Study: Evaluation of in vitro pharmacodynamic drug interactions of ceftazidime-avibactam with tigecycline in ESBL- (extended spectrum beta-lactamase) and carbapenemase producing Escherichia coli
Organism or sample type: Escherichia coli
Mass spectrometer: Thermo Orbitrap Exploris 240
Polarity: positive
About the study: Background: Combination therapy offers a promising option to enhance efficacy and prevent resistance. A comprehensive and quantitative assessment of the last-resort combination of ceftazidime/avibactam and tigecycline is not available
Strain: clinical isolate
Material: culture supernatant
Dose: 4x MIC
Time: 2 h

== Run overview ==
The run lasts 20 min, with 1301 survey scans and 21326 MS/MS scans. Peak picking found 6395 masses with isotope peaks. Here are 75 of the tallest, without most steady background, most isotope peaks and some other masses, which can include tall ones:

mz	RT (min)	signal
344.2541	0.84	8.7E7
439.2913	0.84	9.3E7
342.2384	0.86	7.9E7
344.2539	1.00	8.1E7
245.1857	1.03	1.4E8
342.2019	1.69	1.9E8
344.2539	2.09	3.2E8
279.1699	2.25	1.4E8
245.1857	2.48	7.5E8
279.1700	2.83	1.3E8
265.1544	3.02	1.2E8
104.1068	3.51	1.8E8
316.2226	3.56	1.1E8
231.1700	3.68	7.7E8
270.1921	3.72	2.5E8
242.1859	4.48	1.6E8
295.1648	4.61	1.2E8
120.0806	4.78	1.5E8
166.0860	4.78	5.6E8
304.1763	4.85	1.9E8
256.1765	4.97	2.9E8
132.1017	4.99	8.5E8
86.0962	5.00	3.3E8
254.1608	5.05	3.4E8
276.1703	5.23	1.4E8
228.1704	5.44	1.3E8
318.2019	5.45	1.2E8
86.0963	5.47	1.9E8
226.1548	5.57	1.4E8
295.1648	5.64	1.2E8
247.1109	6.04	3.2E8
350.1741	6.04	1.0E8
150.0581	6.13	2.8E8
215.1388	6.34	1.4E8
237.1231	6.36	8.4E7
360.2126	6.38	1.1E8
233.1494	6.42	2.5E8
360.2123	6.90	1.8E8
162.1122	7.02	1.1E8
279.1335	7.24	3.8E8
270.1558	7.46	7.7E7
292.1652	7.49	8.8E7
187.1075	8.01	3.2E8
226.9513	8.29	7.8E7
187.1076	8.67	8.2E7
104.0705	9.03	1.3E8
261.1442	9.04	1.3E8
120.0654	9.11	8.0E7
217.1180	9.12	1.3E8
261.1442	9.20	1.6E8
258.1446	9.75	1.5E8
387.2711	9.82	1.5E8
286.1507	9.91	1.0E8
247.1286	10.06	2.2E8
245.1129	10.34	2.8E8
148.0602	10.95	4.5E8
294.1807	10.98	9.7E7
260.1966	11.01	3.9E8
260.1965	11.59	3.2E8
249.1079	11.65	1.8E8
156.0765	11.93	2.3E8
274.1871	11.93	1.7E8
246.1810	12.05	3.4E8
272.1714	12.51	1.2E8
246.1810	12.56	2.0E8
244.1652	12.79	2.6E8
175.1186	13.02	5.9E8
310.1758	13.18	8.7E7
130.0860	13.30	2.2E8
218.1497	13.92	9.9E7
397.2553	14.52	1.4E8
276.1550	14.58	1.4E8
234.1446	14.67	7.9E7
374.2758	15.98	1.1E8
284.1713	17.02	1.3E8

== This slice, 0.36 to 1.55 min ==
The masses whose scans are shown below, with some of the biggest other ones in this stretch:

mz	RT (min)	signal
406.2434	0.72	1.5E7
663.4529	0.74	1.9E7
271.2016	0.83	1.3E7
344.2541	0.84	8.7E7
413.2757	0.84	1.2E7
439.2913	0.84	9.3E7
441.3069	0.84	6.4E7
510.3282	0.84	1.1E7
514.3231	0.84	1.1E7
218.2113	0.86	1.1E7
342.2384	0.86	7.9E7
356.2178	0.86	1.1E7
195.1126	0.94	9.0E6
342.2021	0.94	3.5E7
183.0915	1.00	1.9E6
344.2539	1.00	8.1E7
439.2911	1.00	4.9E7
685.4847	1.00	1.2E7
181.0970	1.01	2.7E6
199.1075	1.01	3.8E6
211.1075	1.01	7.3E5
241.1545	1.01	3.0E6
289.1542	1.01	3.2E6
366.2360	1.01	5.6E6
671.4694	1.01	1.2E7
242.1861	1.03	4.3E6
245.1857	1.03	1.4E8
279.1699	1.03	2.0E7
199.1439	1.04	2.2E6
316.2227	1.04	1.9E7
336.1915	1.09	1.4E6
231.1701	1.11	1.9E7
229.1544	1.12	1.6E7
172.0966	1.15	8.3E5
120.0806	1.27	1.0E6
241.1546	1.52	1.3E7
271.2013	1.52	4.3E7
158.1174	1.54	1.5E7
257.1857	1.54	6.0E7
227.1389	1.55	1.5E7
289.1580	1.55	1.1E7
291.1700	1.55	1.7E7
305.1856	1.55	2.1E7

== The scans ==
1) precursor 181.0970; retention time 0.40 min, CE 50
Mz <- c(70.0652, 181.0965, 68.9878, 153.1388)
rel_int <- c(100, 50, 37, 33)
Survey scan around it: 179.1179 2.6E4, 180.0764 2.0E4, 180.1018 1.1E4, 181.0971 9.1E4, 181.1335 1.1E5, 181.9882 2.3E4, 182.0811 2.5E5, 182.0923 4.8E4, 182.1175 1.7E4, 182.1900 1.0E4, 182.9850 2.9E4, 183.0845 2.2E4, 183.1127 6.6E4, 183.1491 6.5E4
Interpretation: Ion formula C9H13N2O2+; adduct and structure open. Confidence 0.93.
Annotated peaks:
- m/z 70.0652 C4H8N+
- m/z 181.0965 C9H13N2O2+ (precursor)

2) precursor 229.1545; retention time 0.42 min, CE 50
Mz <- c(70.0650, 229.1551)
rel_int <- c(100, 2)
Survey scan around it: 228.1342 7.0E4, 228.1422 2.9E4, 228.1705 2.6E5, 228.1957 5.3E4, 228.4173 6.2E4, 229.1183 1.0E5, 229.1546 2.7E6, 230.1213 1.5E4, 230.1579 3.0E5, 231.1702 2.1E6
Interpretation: Ion formula C11H21N2O3+; adduct and structure open. Confidence 0.95.
Chance of each structure for C11H20N2O3 [M+H]+:
- 0.11 Pro-ile, CCC(C)C(NC(=O)C1CCCN1)C(=O)O
- 0.89 not listed
Annotated peaks:
- m/z 70.0650 C4H8N+
- m/z 229.1551 C11H21N2O3+ (precursor)

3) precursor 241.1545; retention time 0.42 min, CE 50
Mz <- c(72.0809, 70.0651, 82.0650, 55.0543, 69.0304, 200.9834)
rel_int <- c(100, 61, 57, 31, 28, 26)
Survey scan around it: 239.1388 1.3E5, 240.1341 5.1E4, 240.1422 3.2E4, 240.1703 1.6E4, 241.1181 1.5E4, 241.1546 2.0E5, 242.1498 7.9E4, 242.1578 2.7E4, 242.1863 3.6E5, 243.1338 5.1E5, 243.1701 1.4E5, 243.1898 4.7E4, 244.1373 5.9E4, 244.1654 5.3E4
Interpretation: Ion formula C12H21N2O3+; adduct and structure open. Confidence 0.99.
Annotated peaks:
- m/z 55.0543 C4H7+
- m/z 70.0651 C4H8N+
- m/z 72.0809 C4H10N+
- m/z 82.0650 C5H8N+

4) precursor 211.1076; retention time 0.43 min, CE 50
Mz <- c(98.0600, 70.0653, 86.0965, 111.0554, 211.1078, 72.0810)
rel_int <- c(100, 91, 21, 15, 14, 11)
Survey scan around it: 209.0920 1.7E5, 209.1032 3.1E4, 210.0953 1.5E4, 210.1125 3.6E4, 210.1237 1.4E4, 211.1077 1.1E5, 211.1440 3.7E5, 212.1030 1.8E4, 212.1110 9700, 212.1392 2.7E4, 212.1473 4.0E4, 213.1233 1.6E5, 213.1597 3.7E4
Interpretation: Ion formula C10H15N2O3+; adduct and structure open. Confidence 0.99.
Chance of each structure for C10H14N2O3 [M+H]+:
- 0.11 Cyclic-Pro-hyp, O=C1C2CC(O)CN2C(=O)C2CCCN12
- 0.89 not listed
Annotated peaks:
- m/z 70.0653 C4H8N+
- m/z 72.0810 C4H10N+
- m/z 86.0965 C5H12N+
- m/z 98.0600 C5H8NO+
- m/z 111.0554 C5H7N2O+
- m/z 211.1078 C10H15N2O3+ (precursor)

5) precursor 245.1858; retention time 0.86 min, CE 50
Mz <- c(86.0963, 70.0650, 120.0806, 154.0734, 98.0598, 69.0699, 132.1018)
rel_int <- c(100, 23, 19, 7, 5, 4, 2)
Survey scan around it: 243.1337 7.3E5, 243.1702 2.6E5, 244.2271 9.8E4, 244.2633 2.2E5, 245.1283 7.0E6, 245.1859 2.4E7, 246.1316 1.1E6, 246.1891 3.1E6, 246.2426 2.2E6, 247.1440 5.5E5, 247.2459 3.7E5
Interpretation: Ion C12H25N2O3+, likely [M+H]+ of C12H24N2O3; structure open. Confidence 0.99. Class: Carboxylic acids and derivatives.
Chance of each structure for C12H24N2O3 [M+H]+:
- 0.08 Isoleucylisoleucine, CCC(C)C(N)C(=O)NC(C(=O)O)C(C)CC
- 0.06 H-Leu-Ile-OH, CCC(C)C(NC(=O)C(N)CC(C)C)C(=O)O
- 0.05 Leucylleucine, CC(C)CC(N)C(=O)NC(CC(C)C)C(=O)O
- 0.04 H-Ile-Leu-OH, CCC(C)C(N)C(=O)NC(CC(C)C)C(=O)O
- 0.77 not listed
Annotated peaks:
- m/z 70.0650 C4H8N+
- m/z 86.0963 C5H12N+
- m/z 98.0598 C5H8NO+
- m/z 120.0806 C8H10N+

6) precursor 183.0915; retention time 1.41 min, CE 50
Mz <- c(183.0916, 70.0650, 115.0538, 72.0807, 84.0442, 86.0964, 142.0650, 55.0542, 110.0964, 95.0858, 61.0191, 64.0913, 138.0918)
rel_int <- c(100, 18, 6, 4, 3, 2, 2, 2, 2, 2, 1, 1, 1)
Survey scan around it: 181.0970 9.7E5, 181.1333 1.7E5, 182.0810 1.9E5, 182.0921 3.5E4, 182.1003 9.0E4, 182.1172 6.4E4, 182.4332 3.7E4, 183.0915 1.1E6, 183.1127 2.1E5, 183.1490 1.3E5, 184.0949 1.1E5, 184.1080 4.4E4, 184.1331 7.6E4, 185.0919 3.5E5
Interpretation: Ion formula C12H11N2+; adduct and structure open.

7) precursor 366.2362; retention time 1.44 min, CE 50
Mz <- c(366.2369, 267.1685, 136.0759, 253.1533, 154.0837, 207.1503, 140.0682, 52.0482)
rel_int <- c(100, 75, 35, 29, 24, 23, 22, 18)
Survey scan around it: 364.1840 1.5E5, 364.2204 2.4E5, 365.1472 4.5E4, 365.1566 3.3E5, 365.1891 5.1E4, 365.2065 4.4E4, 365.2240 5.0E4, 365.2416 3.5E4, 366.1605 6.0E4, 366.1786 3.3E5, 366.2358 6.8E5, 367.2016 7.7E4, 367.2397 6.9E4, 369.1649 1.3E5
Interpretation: Ion C17H33N3NaO4+, likely [M+Na]+ of C17H33N3O4; structure open. Confidence 0.93.
Annotated peaks:
- m/z 136.0759 C8H10NO+
- m/z 140.0682 C5H11NNaO2+
- m/z 154.0837 C6H13NNaO2+
- m/z 267.1685 C12H24N2NaO3+ loss of C5H9NO
- m/z 366.2369 C17H33N3NaO4+ (precursor)

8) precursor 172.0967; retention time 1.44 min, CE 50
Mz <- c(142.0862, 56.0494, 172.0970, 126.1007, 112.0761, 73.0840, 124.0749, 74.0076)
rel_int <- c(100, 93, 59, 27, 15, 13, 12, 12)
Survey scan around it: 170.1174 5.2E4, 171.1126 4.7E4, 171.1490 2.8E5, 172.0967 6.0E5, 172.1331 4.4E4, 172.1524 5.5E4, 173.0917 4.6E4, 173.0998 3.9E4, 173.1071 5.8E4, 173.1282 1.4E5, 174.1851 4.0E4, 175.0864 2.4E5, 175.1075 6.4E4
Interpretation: Ion formula C8H14NO3+; adduct and structure open. Confidence 1.00.
Annotated peaks:
- m/z 56.0494 C3H6N+
- m/z 112.0761 C6H10NO+ loss of C2H4O2
- m/z 124.0749 C7H10NO+ loss of CH4O2
- m/z 142.0862 C7H12NO2+ loss of CH2O
- m/z 172.0970 C8H14NO3+ (precursor)

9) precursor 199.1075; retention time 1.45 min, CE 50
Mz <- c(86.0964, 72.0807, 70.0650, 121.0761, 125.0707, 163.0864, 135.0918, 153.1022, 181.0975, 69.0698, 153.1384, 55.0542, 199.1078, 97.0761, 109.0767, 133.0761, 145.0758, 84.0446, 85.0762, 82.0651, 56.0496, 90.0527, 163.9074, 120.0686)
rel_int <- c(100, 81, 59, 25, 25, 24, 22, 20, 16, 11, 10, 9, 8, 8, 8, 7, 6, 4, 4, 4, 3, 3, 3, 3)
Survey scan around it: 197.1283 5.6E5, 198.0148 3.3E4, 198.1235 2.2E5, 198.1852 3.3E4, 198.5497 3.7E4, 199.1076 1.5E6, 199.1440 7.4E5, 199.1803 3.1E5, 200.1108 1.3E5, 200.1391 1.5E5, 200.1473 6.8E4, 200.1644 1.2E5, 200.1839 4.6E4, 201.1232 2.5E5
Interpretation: Ion C9H15N2O3+, likely [M+H]+ of C9H14N2O3; structure open. Confidence 0.87.
Annotated peaks:
- m/z 55.0542 C4H7+
- m/z 69.0698 C5H9+
- m/z 70.0650 C4H8N+
- m/z 72.0807 C4H10N+
- m/z 84.0446 C4H6NO+
- m/z 85.0762 C4H9N2+
- m/z 86.0964 C5H12N+
- m/z 97.0761 C5H9N2+
- m/z 109.0767 C6H9N2+ loss of C3H6O3
- m/z 121.0761 C7H9N2+ loss of C2H6O3
- m/z 125.0707 C6H9N2O+ loss of C3H6O2
- m/z 133.0761 C8H9N2+
- m/z 135.0918 C8H11N2+ loss of CH2O2 + H2O
- m/z 145.0758 C9H9N2+ loss of 3 H2O
- m/z 153.1022 C8H13N2O+ loss of CH2O2
- m/z 163.0864 C9H11N2O+ loss of 2 H2O
- m/z 181.0975 C9H13N2O2+ loss of H2O
- m/z 199.1078 C9H15N2O3+ (precursor)

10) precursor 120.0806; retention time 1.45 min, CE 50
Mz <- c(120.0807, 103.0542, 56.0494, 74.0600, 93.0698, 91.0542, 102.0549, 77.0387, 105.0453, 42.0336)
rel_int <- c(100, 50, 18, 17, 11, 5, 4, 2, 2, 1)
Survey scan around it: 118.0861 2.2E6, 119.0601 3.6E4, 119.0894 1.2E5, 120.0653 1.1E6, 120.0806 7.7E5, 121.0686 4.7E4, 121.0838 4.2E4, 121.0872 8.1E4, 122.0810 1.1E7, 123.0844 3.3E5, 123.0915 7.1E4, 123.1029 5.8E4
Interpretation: Ion formula C8H10N+; adduct and structure open. Confidence 1.00.
Annotated peaks:
- m/z 56.0494 C3H6N+ loss of C5H4
- m/z 77.0387 C6H5+ loss of C2H5N
- m/z 91.0542 C7H7+ loss of CH3N
- m/z 93.0698 C7H9+ loss of HCN
- m/z 103.0542 C8H7+ loss of NH3
- m/z 120.0807 C8H10N+ (precursor)

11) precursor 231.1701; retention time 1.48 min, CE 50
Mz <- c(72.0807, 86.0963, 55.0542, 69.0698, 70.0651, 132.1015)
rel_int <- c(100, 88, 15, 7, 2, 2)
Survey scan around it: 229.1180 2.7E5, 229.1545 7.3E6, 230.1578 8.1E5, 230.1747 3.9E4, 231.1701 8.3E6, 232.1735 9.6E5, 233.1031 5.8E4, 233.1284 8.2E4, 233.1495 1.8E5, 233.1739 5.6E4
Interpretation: C11H22N2O3, seen as [M+H]+. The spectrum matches ValylIsoleucine, CCC(C)C(NC(=O)C(N)C(C)C)C(=O)O (MSI level 2). Stereochemistry is not determined.
Annotated peaks:
- m/z 55.0542 C4H7+
- m/z 70.0651 C4H8N+
- m/z 72.0807 C4H10N+
- m/z 86.0963 C5H12N+
- m/z 132.1015 C6H14NO2+ loss of C5H9NO

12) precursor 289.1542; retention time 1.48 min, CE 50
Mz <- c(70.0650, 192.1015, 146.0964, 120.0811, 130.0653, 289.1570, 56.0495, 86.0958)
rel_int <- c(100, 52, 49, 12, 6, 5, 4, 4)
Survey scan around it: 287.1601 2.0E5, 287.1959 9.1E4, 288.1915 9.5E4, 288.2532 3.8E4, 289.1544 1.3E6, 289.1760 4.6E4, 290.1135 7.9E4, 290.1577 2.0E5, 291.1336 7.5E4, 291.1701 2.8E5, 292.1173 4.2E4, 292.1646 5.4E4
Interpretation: Ion C16H21N2O3+, likely [M+H]+ of C16H20N2O3; structure open. Confidence 0.94.
Annotated peaks:
- m/z 56.0495 C3H6N+
- m/z 70.0650 C4H8N+
- m/z 120.0811 C8H10N+
- m/z 130.0653 C9H8N+
- m/z 146.0964 C10H12N+
- m/z 192.1015 C11H14NO2+ loss of C5H7NO
- m/z 289.1570 C16H21N2O3+ (precursor)

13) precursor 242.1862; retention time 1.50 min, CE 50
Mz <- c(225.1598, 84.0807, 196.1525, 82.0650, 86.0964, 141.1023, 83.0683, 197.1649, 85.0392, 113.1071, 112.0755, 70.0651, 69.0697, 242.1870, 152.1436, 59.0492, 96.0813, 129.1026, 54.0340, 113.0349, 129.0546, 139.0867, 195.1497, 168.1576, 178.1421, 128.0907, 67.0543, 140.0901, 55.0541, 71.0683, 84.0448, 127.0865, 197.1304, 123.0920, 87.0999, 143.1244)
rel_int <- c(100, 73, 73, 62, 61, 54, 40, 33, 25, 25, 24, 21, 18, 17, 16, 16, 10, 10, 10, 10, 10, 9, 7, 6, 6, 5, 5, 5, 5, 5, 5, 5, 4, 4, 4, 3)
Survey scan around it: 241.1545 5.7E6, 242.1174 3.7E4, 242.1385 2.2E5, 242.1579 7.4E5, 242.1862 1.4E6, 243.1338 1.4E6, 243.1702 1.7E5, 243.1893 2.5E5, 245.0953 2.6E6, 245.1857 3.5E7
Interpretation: Ion formula C12H24N3O2+; adduct and structure open. Confidence 0.98.
Chance of each structure for C12H23N3O2 [M+H]+:
- 0.34 3-(4-aminobutyl)-6-(2-methylpropyl)piperazine-2,5-dione, CC(C)CC1NC(=O)C(CCCCN)NC1=O
- 0.12 3-(4-aminobutyl)-6-[(2S)-butan-2-yl]piperazine-2,5-dione, CCC(C)C1NC(=O)C(CCCCN)NC1=O (in silico)
- 0.54 not listed
Annotated peaks:
- m/z 54.0340 C3H4N+
- m/z 55.0541 C4H7+
- m/z 59.0492 C3H7O+
- m/z 67.0543 C5H7+
- m/z 69.0697 C5H9+
- m/z 70.0651 C4H8N+
- m/z 82.0650 C5H8N+
- m/z 84.0448 C4H6NO+
- m/z 84.0807 C5H10N+
- m/z 85.0392 C3H5N2O+
- m/z 86.0964 C5H12N+
- m/z 96.0813 C6H10N+
- m/z 112.0755 C6H10NO+
- m/z 113.0349 C4H5N2O2+
- m/z 113.1071 C6H13N2+
- m/z 127.0865 C6H11N2O+
- m/z 129.1026 C6H13N2O+
- m/z 139.0867 C7H11N2O+
- m/z 141.1023 C7H13N2O+
- m/z 152.1436 C10H18N+ loss of C2H6N2O2
- m/z 195.1497 C11H19N2O+ loss of CH5NO
- m/z 197.1649 C11H21N2O+ loss of CH3NO
- m/z 225.1598 C12H21N2O2+ loss of NH3
- m/z 242.1870 C12H24N3O2+ (precursor)

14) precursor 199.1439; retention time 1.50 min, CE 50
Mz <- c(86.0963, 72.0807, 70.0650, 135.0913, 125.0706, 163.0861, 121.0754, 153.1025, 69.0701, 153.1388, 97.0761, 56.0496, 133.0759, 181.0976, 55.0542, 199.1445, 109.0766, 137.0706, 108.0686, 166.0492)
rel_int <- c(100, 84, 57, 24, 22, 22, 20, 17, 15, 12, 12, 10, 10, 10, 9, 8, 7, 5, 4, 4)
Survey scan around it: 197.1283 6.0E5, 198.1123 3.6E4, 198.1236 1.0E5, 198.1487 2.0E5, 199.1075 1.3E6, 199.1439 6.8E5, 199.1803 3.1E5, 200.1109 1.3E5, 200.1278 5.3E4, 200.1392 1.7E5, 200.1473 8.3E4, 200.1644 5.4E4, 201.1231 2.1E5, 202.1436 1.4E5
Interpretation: Ion formula C10H19N2O2+; adduct and structure open. Confidence 1.00.
Chance of each structure for C10H18N2O2 [M+H]+:
- 0.22 3,6-Diisopropylpiperazine-2,5-dione, CC(C)C1NC(=O)C(C(C)C)NC1=O
- 0.14 3-propan-2-yl-6-propylpiperazine-2,5-dione, CCCC1NC(=O)C(C(C)C)NC1=O
- 0.64 not listed
Annotated peaks:
- m/z 55.0542 C4H7+
- m/z 56.0496 C3H6N+
- m/z 69.0701 C5H9+
- m/z 70.0650 C4H8N+
- m/z 72.0807 C4H10N+
- m/z 86.0963 C5H12N+
- m/z 97.0761 C5H9N2+
- m/z 109.0766 C6H9N2+ loss of C4H10O2
- m/z 121.0754 C7H9N2+
- m/z 125.0706 C6H9N2O+ loss of C4H10O
- m/z 133.0759 C8H9N2+
- m/z 135.0913 C8H11N2+
- m/z 137.0706 C7H9N2O+
- m/z 153.1025 C8H13N2O+ loss of C2H6O
- m/z 153.1388 C9H17N2+ loss of CH2O2
- m/z 199.1445 C10H19N2O2+ (precursor)

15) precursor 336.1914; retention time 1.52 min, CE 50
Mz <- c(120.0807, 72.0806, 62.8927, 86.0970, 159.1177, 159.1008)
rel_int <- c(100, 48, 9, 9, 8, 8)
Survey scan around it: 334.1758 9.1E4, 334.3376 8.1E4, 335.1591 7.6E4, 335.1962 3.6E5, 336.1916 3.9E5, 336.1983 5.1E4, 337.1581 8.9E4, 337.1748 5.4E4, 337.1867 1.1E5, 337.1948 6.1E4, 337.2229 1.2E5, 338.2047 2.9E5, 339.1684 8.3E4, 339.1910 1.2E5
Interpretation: Ion formula C17H26N3O4+; adduct and structure open. Confidence 0.92.
Chance of each structure for C17H25N3O4 [M+H]+:
- 0.07 Phe-Val-Ala, CC(NC(=O)C(NC(=O)C(N)Cc1ccccc1)C(C)C)C(=O)O
- 0.04 Phe-Ala-Val, CC(NC(=O)C(N)Cc1ccccc1)C(=O)NC(C(=O)O)C(C)C
- 0.89 not listed
Annotated peaks:
- m/z 72.0806 C4H10N+
- m/z 86.0970 C5H12N+
- m/z 120.0807 C8H10N+
- m/z 159.1008 C8H15O3+
- m/z 159.1177 C12H15+

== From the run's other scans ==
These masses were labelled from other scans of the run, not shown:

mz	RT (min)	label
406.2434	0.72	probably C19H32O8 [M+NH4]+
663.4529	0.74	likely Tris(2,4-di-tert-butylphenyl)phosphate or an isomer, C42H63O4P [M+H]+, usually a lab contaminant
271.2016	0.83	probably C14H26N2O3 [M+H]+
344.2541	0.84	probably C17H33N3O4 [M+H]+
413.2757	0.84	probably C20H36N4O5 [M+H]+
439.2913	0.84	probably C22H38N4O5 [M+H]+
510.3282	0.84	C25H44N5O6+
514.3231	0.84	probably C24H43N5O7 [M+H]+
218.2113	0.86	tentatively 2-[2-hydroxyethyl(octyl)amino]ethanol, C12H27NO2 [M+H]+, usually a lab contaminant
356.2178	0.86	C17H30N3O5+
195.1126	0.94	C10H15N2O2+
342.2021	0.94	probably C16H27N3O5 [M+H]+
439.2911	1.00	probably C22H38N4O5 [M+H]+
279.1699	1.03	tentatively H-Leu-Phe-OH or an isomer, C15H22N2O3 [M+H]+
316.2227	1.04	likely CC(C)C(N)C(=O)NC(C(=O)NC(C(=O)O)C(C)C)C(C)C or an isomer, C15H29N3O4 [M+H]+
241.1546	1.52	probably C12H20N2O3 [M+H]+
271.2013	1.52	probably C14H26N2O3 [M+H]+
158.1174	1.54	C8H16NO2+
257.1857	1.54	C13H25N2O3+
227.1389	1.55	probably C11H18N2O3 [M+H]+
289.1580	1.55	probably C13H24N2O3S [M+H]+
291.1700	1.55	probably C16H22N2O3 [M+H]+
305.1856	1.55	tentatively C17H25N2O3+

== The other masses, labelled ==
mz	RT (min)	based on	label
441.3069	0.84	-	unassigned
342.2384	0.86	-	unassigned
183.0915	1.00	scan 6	probably C12H11N2+
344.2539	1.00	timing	probably [M+H]+ of the molecule that gives 366.2360 (C17H33N3O4)
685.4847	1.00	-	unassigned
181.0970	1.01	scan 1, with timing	probably [M+H-H2O]+ of the molecule that gives 199.1075 (C9H14N2O3)
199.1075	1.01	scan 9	probably C9H14N2O3 [M+H]+
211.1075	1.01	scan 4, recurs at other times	C10H15N2O3+ (perhaps background, or a peak's tail)
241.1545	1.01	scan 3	C12H21N2O3+
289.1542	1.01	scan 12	probably C16H20N2O3 [M+H]+
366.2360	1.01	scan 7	probably C17H33N3O4 [M+Na]+
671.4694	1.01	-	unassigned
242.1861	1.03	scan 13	C12H24N3O2+
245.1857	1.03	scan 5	probably C12H24N2O3 [M+H]+
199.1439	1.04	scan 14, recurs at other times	C10H19N2O2+ (perhaps background, or a peak's tail)
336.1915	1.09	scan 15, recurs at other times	C17H26N3O4+ (perhaps background, or a peak's tail)
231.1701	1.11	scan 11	putatively ValylIsoleucine or an isomer, C11H22N2O3 [M+H]+
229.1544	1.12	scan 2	C11H21N2O3+
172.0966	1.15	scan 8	C8H14NO3+
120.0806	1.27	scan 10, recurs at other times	C8H10N+ (perhaps background, or a peak's tail)

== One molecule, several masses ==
- At 1.01 min, 2 masses probably come from one molecule, C17H33N3O4: 366.2360 [M+Na]+ and 344.2539 [M+H]+.
- At 1.01 min, 2 masses probably come from one molecule, C9H14N2O3: 199.1075 [M+H]+ and 181.0970 [M+H-H2O]+.